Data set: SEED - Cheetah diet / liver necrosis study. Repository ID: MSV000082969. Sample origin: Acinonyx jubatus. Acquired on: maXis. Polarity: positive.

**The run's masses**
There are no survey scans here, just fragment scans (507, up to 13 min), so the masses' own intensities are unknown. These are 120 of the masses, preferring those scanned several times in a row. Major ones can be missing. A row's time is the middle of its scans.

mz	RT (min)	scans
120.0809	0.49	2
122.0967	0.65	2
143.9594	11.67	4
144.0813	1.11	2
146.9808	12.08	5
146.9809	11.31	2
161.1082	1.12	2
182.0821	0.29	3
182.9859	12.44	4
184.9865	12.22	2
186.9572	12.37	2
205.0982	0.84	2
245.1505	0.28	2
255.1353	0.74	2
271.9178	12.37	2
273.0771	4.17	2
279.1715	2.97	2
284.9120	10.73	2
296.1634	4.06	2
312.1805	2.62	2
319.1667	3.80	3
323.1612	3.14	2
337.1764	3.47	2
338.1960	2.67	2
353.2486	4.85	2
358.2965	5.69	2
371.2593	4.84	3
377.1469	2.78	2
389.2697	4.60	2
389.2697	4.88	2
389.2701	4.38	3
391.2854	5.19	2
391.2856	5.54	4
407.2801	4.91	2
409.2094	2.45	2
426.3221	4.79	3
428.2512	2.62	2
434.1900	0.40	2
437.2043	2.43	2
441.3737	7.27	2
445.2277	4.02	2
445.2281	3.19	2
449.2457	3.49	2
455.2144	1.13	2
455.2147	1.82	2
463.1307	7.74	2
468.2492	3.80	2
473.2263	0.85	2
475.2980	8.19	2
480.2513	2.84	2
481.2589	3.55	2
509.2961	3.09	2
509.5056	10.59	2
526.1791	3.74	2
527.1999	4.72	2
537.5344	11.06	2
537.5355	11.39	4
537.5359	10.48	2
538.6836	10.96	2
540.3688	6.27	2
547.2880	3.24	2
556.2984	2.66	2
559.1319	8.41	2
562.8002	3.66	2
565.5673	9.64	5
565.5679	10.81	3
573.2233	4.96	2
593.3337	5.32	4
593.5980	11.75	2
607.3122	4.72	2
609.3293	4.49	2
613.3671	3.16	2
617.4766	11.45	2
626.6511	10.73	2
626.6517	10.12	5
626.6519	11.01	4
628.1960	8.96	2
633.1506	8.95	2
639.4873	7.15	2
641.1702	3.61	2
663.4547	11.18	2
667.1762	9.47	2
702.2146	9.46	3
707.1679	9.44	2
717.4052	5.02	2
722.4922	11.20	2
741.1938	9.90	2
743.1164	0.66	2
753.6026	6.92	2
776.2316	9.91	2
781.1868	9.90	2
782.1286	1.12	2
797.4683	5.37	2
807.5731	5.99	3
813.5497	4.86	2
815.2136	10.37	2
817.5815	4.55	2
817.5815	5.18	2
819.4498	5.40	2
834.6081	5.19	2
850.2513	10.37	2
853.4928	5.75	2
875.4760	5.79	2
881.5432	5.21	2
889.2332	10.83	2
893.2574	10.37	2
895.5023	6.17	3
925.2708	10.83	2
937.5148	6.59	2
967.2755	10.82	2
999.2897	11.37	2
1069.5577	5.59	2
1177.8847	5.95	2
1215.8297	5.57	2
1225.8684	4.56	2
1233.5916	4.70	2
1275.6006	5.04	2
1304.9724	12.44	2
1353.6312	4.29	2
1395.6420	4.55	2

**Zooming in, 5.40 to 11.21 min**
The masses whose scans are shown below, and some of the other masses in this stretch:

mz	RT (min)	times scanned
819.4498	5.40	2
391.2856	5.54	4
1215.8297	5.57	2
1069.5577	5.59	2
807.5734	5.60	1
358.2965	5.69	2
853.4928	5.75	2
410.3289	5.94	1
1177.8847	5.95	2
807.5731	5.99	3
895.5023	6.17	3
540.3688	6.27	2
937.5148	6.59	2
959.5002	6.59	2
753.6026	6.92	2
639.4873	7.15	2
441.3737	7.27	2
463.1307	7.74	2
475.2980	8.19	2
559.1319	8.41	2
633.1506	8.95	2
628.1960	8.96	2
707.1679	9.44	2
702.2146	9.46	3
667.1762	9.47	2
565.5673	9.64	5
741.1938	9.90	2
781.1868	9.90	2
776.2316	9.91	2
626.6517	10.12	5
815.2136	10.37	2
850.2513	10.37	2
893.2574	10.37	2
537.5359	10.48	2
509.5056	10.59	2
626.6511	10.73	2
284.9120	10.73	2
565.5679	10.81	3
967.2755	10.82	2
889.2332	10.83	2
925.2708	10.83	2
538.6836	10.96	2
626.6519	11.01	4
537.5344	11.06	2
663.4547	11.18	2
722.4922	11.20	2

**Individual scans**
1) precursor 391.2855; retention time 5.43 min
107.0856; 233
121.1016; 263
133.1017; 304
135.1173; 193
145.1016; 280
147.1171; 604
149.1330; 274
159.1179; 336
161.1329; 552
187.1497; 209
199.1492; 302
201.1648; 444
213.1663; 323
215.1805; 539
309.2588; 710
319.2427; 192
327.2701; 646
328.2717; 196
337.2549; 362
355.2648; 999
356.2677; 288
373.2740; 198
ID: [M+H]+, C24H38O4, CC(CCC(=O)O)C1CCC2C3CCC4CC(O)CCC4(C)C3CC(=O)C12C, 12-Ketolithocholic acid [level 2]. Compound class: Lipids and lipid-like molecules / Steroids and steroid derivatives.
Assigned peaks:
- m/z 373.2740 C24H37O3+ (H2O lost)
- m/z 355.2648 C24H35O2+ (2 H2O lost)
- m/z 337.2549 C24H33O+ (3 H2O lost)
- m/z 327.2701 C23H35O+ (CH2O2 + H2O lost)
- m/z 319.2427 C24H31+
- m/z 309.2588 C23H33+
- m/z 215.1805 C16H23+ (C8H16O4 lost)
- m/z 201.1648 C15H21+ (C9H18O4 lost)
- m/z 199.1492 C15H19+ (C9H20O4 lost)
- m/z 187.1497 C14H19+
- m/z 161.1329 C12H17+
- m/z 159.1179 C12H15+
- m/z 149.1330 C11H17+
- m/z 147.1171 C11H15+
- m/z 145.1016 C11H13+
- m/z 135.1173 C10H15+
- m/z 133.1017 C10H13+
- m/z 121.1016 C9H13+
- m/z 107.0856 C8H11+

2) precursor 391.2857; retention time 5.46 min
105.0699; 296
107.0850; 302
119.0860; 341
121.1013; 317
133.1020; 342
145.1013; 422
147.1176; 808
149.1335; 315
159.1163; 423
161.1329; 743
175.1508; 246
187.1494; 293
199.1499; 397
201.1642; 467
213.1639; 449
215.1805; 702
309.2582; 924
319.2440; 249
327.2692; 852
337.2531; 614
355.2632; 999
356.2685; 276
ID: C24H38O4, seen as [M+H]+. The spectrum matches 12-Ketolithocholic acid, CC(CCC(=O)O)C1CCC2C3CCC4CC(O)CCC4(C)C3CC(=O)C12C (MSI level 2). Belongs to Steroids and steroid derivatives.
Assigned peaks:
- m/z 355.2632 C24H35O2+ (2 H2O lost)
- m/z 337.2531 C24H33O+ (3 H2O lost)
- m/z 327.2692 C23H35O+ (CH2O2 + H2O lost)
- m/z 319.2440 C24H31+
- m/z 309.2582 C23H33+
- m/z 215.1805 C16H23+ (C8H16O4 lost)
- m/z 213.1639 C16H21+ (C8H18O4 lost)
- m/z 201.1642 C15H21+ (C9H18O4 lost)
- m/z 199.1499 C15H19+ (C9H20O4 lost)
- m/z 187.1494 C14H19+
- m/z 161.1329 C12H17+
- m/z 159.1163 C12H15+
- m/z 149.1335 C11H17+
- m/z 147.1176 C11H15+
- m/z 145.1013 C11H13+
- m/z 133.1020 C10H13+
- m/z 121.1013 C9H13+
- m/z 119.0860 C9H11+
- m/z 107.0850 C8H11+
- m/z 105.0699 C8H9+

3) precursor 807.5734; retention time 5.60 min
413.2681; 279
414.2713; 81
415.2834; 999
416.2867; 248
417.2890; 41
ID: Ion formula C48H80NaO8+; adduct and structure open. Confidence 1.00. Class: Steroids and steroid derivatives.

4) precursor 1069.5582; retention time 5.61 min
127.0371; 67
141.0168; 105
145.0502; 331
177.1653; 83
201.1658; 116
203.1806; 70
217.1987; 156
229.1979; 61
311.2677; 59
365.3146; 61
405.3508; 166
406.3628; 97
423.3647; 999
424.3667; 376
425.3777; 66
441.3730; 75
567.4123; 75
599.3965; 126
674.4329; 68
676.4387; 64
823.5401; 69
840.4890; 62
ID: Tentatively Soyasaponin bg, CC1=C(O)C(=O)CC(OC2CC(C)(C)CC3C4=CCC5C6(C)CCC(OC7OC(C(=O)O)C(O)C(O)C7OC7OC(CO)C(O)C(O)C7OC7OC(C)C(O)C(O)C7O)C(C)(CO)C6CCC5(C)C4(C)CCC23C)O1 or a related isomer (C54H84O21, [M+H]+). Confidence 0.69.
Assigned peaks:
- m/z 599.3965 C36H55O7+
- m/z 441.3730 C30H49O2+
- m/z 425.3777 C30H49O+
- m/z 423.3647 C30H47O+
- m/z 405.3508 C30H45+
- m/z 203.1806 C15H23+
- m/z 201.1658 C15H21+
- m/z 177.1653 C13H21+
- m/z 145.0502 C6H9O4+

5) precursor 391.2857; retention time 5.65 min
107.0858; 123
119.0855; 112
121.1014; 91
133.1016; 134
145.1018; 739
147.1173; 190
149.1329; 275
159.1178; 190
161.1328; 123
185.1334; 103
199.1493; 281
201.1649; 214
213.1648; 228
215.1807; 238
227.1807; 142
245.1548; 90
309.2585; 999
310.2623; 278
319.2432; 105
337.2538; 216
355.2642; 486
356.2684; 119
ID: [M+H]+, C24H38O4, CC(CCC(=O)O)C1CCC2C3CCC4CC(O)CCC4(C)C3CC(=O)C12C, 12-Ketolithocholic acid [level 2]. Belongs to Lipids and lipid-like molecules > Steroids and steroid derivatives.
Assigned peaks:
- m/z 355.2642 C24H35O2+ (2 H2O lost)
- m/z 337.2538 C24H33O+ (3 H2O lost)
- m/z 319.2432 C24H31+
- m/z 309.2585 C23H33+
- m/z 245.1548 C16H21O2+ (C8H18O2 lost)
- m/z 227.1807 C17H23+ (C7H16O4 lost)
- m/z 215.1807 C16H23+ (C8H16O4 lost)
- m/z 213.1648 C16H21+ (C8H18O4 lost)
- m/z 201.1649 C15H21+ (C9H18O4 lost)
- m/z 199.1493 C15H19+ (C9H20O4 lost)
- m/z 185.1334 C14H17+
- m/z 161.1328 C12H17+
- m/z 159.1178 C12H15+
- m/z 149.1329 C11H17+
- m/z 147.1173 C11H15+
- m/z 145.1018 C11H13+
- m/z 133.1016 C10H13+
- m/z 121.1014 C9H13+
- m/z 119.0855 C9H11+
- m/z 107.0858 C8H11+

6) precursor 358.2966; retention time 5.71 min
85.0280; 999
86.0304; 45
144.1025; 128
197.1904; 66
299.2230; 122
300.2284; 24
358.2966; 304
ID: Level 3: CAR 13:0 | C20H39NO4 | [M+H]+.
Assigned peaks:
- m/z 358.2966 precursor
- m/z 299.2230 C17H31O4+ (C3H9N lost)
- m/z 197.1904 C13H25O+ (C7H15NO3 lost)
- m/z 144.1025 C7H14NO2+
- m/z 85.0280 C4H5O2+

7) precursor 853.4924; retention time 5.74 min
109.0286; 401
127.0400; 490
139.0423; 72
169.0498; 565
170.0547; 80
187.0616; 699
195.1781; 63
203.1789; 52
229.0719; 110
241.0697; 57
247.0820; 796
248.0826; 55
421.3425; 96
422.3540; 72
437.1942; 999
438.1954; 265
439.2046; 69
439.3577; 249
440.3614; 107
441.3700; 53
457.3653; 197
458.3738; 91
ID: Likely formula C45H72O15 ([M+H]+, ion C45H73O15+). Confidence 0.93.
Assigned peaks:
- m/z 439.3577 C30H47O2+
- m/z 439.2046 C33H27O+
- m/z 437.1942 C33H25O+
- m/z 247.0820 C10H15O7+
- m/z 229.0719 C10H13O6+
- m/z 203.1789 C15H23+
- m/z 187.0616 C8H11O5+
- m/z 169.0498 C8H9O4+
- m/z 127.0400 C6H7O3+
- m/z 109.0286 C6H5O2+

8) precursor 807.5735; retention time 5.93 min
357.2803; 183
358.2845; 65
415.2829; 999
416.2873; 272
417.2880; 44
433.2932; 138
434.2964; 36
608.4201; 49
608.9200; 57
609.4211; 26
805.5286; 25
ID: Ion formula C48H80NaO8+; adduct and structure open. Confidence 1.00. Class: Steroids and steroid derivatives.
Assigned peaks:
- m/z 357.2803 C24H37O2+

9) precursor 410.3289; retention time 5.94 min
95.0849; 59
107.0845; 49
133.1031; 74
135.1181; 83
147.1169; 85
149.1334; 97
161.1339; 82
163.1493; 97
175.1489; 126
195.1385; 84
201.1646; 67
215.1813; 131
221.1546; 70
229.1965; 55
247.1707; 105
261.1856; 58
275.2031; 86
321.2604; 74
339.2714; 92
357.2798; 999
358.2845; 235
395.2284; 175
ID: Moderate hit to Deoxycholic acid, CC(CCC(=O)O)C1CCC2C3CCC4CC(O)CCC4(C)C3CC(O)C12C; C24H40O4 as [M+NH4]+. The formula is firmer than the structure. Could also be ChenoDeoxyCholic acid (CC(CCC(=O)O)C1CCC2C3C(O)CC4CC(O)CCC4(C)C3CCC12C). (Steroids and steroid derivatives).
Assigned peaks:
- m/z 357.2798 C24H37O2+ (2 H2O + NH3 lost)
- m/z 339.2714 C24H35O+
- m/z 321.2604 C24H33+
- m/z 221.1546 C14H21O2+ (C10H23NO2 lost)
- m/z 215.1813 C16H23+
- m/z 201.1646 C15H21+
- m/z 195.1385 C12H19O2+
- m/z 175.1489 C13H19+
- m/z 163.1493 C12H19+
- m/z 161.1339 C12H17+
- m/z 149.1334 C11H17+
- m/z 147.1169 C11H15+
- m/z 135.1181 C10H15+
- m/z 95.0849 C7H11+

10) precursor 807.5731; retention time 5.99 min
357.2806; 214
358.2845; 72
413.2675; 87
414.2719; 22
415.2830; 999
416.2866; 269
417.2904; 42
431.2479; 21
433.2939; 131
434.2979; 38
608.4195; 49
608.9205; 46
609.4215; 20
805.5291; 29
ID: Comes out with scan 9, and the two masses fit one molecule, C24H40O4, as [M+NH4]+ there and [2M+Na]+ here. That would make the ion C48H80NaO8+.
Assigned peaks:
- m/z 357.2806 C24H37O2+

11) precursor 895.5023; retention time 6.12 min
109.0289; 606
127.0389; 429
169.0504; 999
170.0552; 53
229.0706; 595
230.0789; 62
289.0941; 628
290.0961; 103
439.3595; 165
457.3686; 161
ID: Ion formula C47H75O16+; adduct and structure open. Confidence 0.94. Class: Prenol lipids.
Assigned peaks:
- m/z 457.3686 C30H49O3+
- m/z 439.3595 C30H47O2+
- m/z 289.0941 C12H17O8+
- m/z 229.0706 C10H13O6+
- m/z 169.0504 C8H9O4+
- m/z 127.0389 C6H7O3+
- m/z 109.0289 C6H5O2+

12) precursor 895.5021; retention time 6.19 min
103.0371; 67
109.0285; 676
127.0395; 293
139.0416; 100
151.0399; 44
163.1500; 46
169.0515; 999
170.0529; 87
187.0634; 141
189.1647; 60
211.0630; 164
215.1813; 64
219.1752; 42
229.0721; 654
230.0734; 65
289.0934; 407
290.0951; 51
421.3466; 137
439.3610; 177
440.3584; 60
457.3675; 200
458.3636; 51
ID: Ion formula C47H75O16+; adduct and structure open. Confidence 0.94. Class: Prenol lipids.
Assigned peaks:
- m/z 457.3675 C30H49O3+
- m/z 439.3610 C30H47O2+
- m/z 421.3466 C30H45O+
- m/z 289.0934 C12H17O8+
- m/z 229.0721 C10H13O6+
- m/z 219.1752 C15H23O+
- m/z 215.1813 C16H23+
- m/z 189.1647 C14H21+
- m/z 151.0399 C8H7O3+
- m/z 127.0395 C6H7O3+
- m/z 109.0285 C6H5O2+

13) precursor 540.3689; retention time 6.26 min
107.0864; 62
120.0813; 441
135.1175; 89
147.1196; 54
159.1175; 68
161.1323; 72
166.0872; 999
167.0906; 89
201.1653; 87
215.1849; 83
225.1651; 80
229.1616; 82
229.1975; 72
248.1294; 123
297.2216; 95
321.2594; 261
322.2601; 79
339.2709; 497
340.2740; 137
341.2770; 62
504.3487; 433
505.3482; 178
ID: [M+H]+, C33H49NO5, CC(CCC(=O)NC(Cc1ccccc1)C(=O)O)C1CCC2C3CCC4CC(O)CCC4(C)C3CC(O)C12C, Phe-DCA [level 2] Could also be Phenylalanine conjugated chenodeoxycholic acid (CC(CCC(=O)NC(Cc1ccccc1)C(=O)O)C1CCC2C3C(O)CC4CC(O)CCC4(C)C3CCC12C).
Assigned peaks:
- m/z 504.3487 C33H46NO3+ (2 H2O lost)
- m/z 339.2709 C24H35O+
- m/z 321.2594 C24H33+
- m/z 297.2216 C21H29O+
- m/z 248.1294 C14H18NO3+
- m/z 225.1651 C17H21+
- m/z 201.1653 C15H21+
- m/z 166.0872 C9H12NO2+
- m/z 161.1323 C12H17+
- m/z 159.1175 C12H15+
- m/z 135.1175 C10H15+
- m/z 120.0813 C8H10N+
- m/z 107.0864 C8H11+

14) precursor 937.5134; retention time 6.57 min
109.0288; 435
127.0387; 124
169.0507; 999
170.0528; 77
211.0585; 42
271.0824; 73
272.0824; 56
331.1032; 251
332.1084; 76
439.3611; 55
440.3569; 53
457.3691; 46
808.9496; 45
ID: Likely formula C49H76O17 ([M+H]+, ion C49H77O17+). Confidence 0.87. Class: Prenol lipids.
Assigned peaks:
- m/z 457.3691 C30H49O3+
- m/z 439.3611 C30H47O2+
- m/z 331.1032 C14H19O9+
- m/z 271.0824 C12H15O7+
- m/z 169.0507 C8H9O4+
- m/z 127.0387 C6H7O3+
- m/z 109.0288 C6H5O2+

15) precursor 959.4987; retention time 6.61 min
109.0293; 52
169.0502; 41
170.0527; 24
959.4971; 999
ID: Elutes with scan 14, and together they fit one molecule, C49H76O17, as [M+H]+ there and [M+Na]+ here. The ion is then C49H76NaO17+.
Assigned peaks:
- m/z 959.4971 precursor
- m/z 169.0502 C8H9O4+
- m/z 109.0293 C6H5O2+

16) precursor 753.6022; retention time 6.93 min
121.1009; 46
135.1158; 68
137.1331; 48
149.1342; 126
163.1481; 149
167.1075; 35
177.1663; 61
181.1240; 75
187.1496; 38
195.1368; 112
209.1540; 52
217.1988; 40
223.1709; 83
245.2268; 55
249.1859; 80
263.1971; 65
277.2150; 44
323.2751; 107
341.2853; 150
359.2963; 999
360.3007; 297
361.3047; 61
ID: Ion formula C48H81O6+; adduct and structure open. Confidence 1.00. Class: Steroids and steroid derivatives.
Assigned peaks:
- m/z 359.2963 C24H39O2+
- m/z 341.2853 C24H37O+
- m/z 323.2751 C24H35+
- m/z 249.1859 C16H25O2+
- m/z 245.2268 C18H29+
- m/z 223.1709 C14H23O2+
- m/z 209.1540 C13H21O2+
- m/z 181.1240 C11H17O2+
- m/z 163.1481 C12H19+
- m/z 137.1331 C10H17+
- m/z 121.1009 C9H13+

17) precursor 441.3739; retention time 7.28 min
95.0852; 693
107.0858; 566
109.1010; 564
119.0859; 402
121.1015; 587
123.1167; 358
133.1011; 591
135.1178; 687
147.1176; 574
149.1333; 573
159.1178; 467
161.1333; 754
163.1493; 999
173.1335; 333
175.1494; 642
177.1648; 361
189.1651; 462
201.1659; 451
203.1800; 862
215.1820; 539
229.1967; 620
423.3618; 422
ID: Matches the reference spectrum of Soyaspongenol C. Formula C30H48O2, ion [M+H]+, structure CC1(C)C=CC2(C)CCC3(C)C(=CCC4C5(C)CCC(O)C(C)(CO)C5CCC43C)C2C1. (Prenol lipids).
Assigned peaks:
- m/z 423.3618 C30H47O+ (H2O lost)
- m/z 229.1967 C17H25+
- m/z 203.1800 C15H23+
- m/z 189.1651 C14H21+
- m/z 177.1648 C13H21+
- m/z 175.1494 C13H19+
- m/z 173.1335 C13H17+
- m/z 163.1493 C12H19+
- m/z 161.1333 C12H17+
- m/z 159.1178 C12H15+
- m/z 149.1333 C11H17+
- m/z 147.1176 C11H15+
- m/z 135.1178 C10H15+
- m/z 133.1011 C10H13+
- m/z 123.1167 C9H15+
- m/z 121.1015 C9H13+
- m/z 119.0859 C9H11+
- m/z 109.1010 C8H13+
- m/z 107.0858 C8H11+
- m/z 95.0852 C7H11+

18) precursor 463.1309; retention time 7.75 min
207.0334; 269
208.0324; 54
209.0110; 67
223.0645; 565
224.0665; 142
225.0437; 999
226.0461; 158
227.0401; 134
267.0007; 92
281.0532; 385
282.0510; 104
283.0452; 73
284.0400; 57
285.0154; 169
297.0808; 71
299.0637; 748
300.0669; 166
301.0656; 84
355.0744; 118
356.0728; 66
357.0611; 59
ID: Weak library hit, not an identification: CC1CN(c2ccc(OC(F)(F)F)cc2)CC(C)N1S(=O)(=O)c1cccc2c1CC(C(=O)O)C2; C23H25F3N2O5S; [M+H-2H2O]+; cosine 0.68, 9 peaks.

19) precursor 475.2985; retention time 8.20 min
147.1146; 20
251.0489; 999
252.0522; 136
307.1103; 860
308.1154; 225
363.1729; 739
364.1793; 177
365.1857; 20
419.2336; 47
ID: Likely formula C28H43O4P ([M+H]+, ion C28H44O4P+). Confidence 0.90. Class: Organic phosphoric acids and derivatives.
Assigned peaks:
- m/z 419.2336 C24H36O4P+ (C4H8 lost)
- m/z 364.1793 C20H29O4P+•
- m/z 363.1729 C20H28O4P+ (C8H16 lost)
- m/z 307.1103 C16H20O4P+ (C12H24 lost)

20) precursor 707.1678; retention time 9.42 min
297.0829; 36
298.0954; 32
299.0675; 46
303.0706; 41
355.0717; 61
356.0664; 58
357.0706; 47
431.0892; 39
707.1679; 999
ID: Reads as siloxane background ion. Confidence 0.95.

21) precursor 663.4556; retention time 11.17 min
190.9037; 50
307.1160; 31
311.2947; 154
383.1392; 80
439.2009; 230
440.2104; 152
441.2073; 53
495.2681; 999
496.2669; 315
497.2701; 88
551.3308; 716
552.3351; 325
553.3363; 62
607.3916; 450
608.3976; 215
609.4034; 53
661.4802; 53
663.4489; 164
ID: [M+H]+, C42H63O4P, CC(C)(C)c1ccc(OP(=O)(Oc2ccc(C(C)(C)C)cc2C(C)(C)C)Oc2ccc(C(C)(C)C)cc2C(C)(C)C)c(C(C)(C)C)c1, Tris(2,4-di-tert-butylphenyl)phosphate [level 2] Stereochemistry is not determined. Belongs to Organic acids and derivatives / Organic phosphoric acids and derivatives.
Assigned peaks:
- m/z 663.4489 precursor
- m/z 607.3916 C38H56O4P+ (C4H8 lost)
- m/z 551.3308 C34H48O4P+ (C8H16 lost)
- m/z 495.2681 C30H40O4P+ (C12H24 lost)
- m/z 440.2104 C26H33O4P+•

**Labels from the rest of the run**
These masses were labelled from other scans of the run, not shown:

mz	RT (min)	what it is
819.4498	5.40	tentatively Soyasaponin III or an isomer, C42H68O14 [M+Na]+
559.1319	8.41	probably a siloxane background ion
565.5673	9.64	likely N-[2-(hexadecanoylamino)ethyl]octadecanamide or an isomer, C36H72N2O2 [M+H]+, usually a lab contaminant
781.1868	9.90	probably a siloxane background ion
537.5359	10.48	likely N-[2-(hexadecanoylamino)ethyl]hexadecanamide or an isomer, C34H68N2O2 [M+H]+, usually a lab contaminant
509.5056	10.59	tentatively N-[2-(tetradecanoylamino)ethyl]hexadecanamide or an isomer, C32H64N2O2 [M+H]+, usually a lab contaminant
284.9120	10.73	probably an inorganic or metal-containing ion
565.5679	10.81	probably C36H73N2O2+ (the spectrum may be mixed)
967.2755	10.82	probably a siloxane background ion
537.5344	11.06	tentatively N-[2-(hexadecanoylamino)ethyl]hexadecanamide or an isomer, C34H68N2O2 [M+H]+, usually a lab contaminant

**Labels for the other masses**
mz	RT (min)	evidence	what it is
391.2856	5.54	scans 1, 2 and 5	putatively 12-Ketolithocholic acid, C24H38O4 [M+H]+
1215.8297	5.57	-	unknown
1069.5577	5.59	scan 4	tentatively Soyasaponin bg or an isomer, C54H84O21 [M+H]+
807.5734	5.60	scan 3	C48H80NaO8+
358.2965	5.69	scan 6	CAR 13:0, C20H39NO4 [M+H]+
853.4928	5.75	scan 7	probably C45H72O15 [M+H]+
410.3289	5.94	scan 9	tentatively Deoxycholic acid or an isomer, C24H40O4 [M+NH4]+
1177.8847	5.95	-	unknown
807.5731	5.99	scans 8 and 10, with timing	probably [2M+Na]+ of the molecule that gives 410.3289 (tentatively Deoxycholic acid or an isomer)
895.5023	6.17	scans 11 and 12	C47H75O16+
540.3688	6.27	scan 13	putatively Phe-DCA or an isomer, C33H49NO5 [M+H]+
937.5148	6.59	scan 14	probably C49H76O17 [M+H]+
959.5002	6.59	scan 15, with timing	probably [M+Na]+ of the molecule that gives 937.5148 (C49H76O17)
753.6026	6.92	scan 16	C48H81O6+
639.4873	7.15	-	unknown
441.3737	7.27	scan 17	putatively Soyaspongenol C, C30H48O2 [M+H]+
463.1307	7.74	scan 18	unknown
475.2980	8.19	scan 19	probably C28H43O4P [M+H]+
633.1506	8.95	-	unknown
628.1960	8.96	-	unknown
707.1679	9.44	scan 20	probably a siloxane background ion
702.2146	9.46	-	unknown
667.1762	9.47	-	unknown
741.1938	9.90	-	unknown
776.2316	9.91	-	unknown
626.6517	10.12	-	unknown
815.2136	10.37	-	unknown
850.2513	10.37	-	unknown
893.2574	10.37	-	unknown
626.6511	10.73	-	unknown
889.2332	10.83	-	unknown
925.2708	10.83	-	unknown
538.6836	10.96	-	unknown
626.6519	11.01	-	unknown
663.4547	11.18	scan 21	putatively Tris(2,4-di-tert-butylphenyl)phosphate, C42H63O4P [M+H]+, usually a lab contaminant
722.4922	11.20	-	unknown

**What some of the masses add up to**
- At 5.94 min, 2 masses probably come from one molecule, tentatively Deoxycholic acid or an isomer (C24H40O4): 410.3289 [M+NH4]+ and 807.5731 [2M+Na]+.
- At 6.59 min, 2 masses probably come from one molecule, C49H76O17: 937.5148 [M+H]+ and 959.5002 [M+Na]+.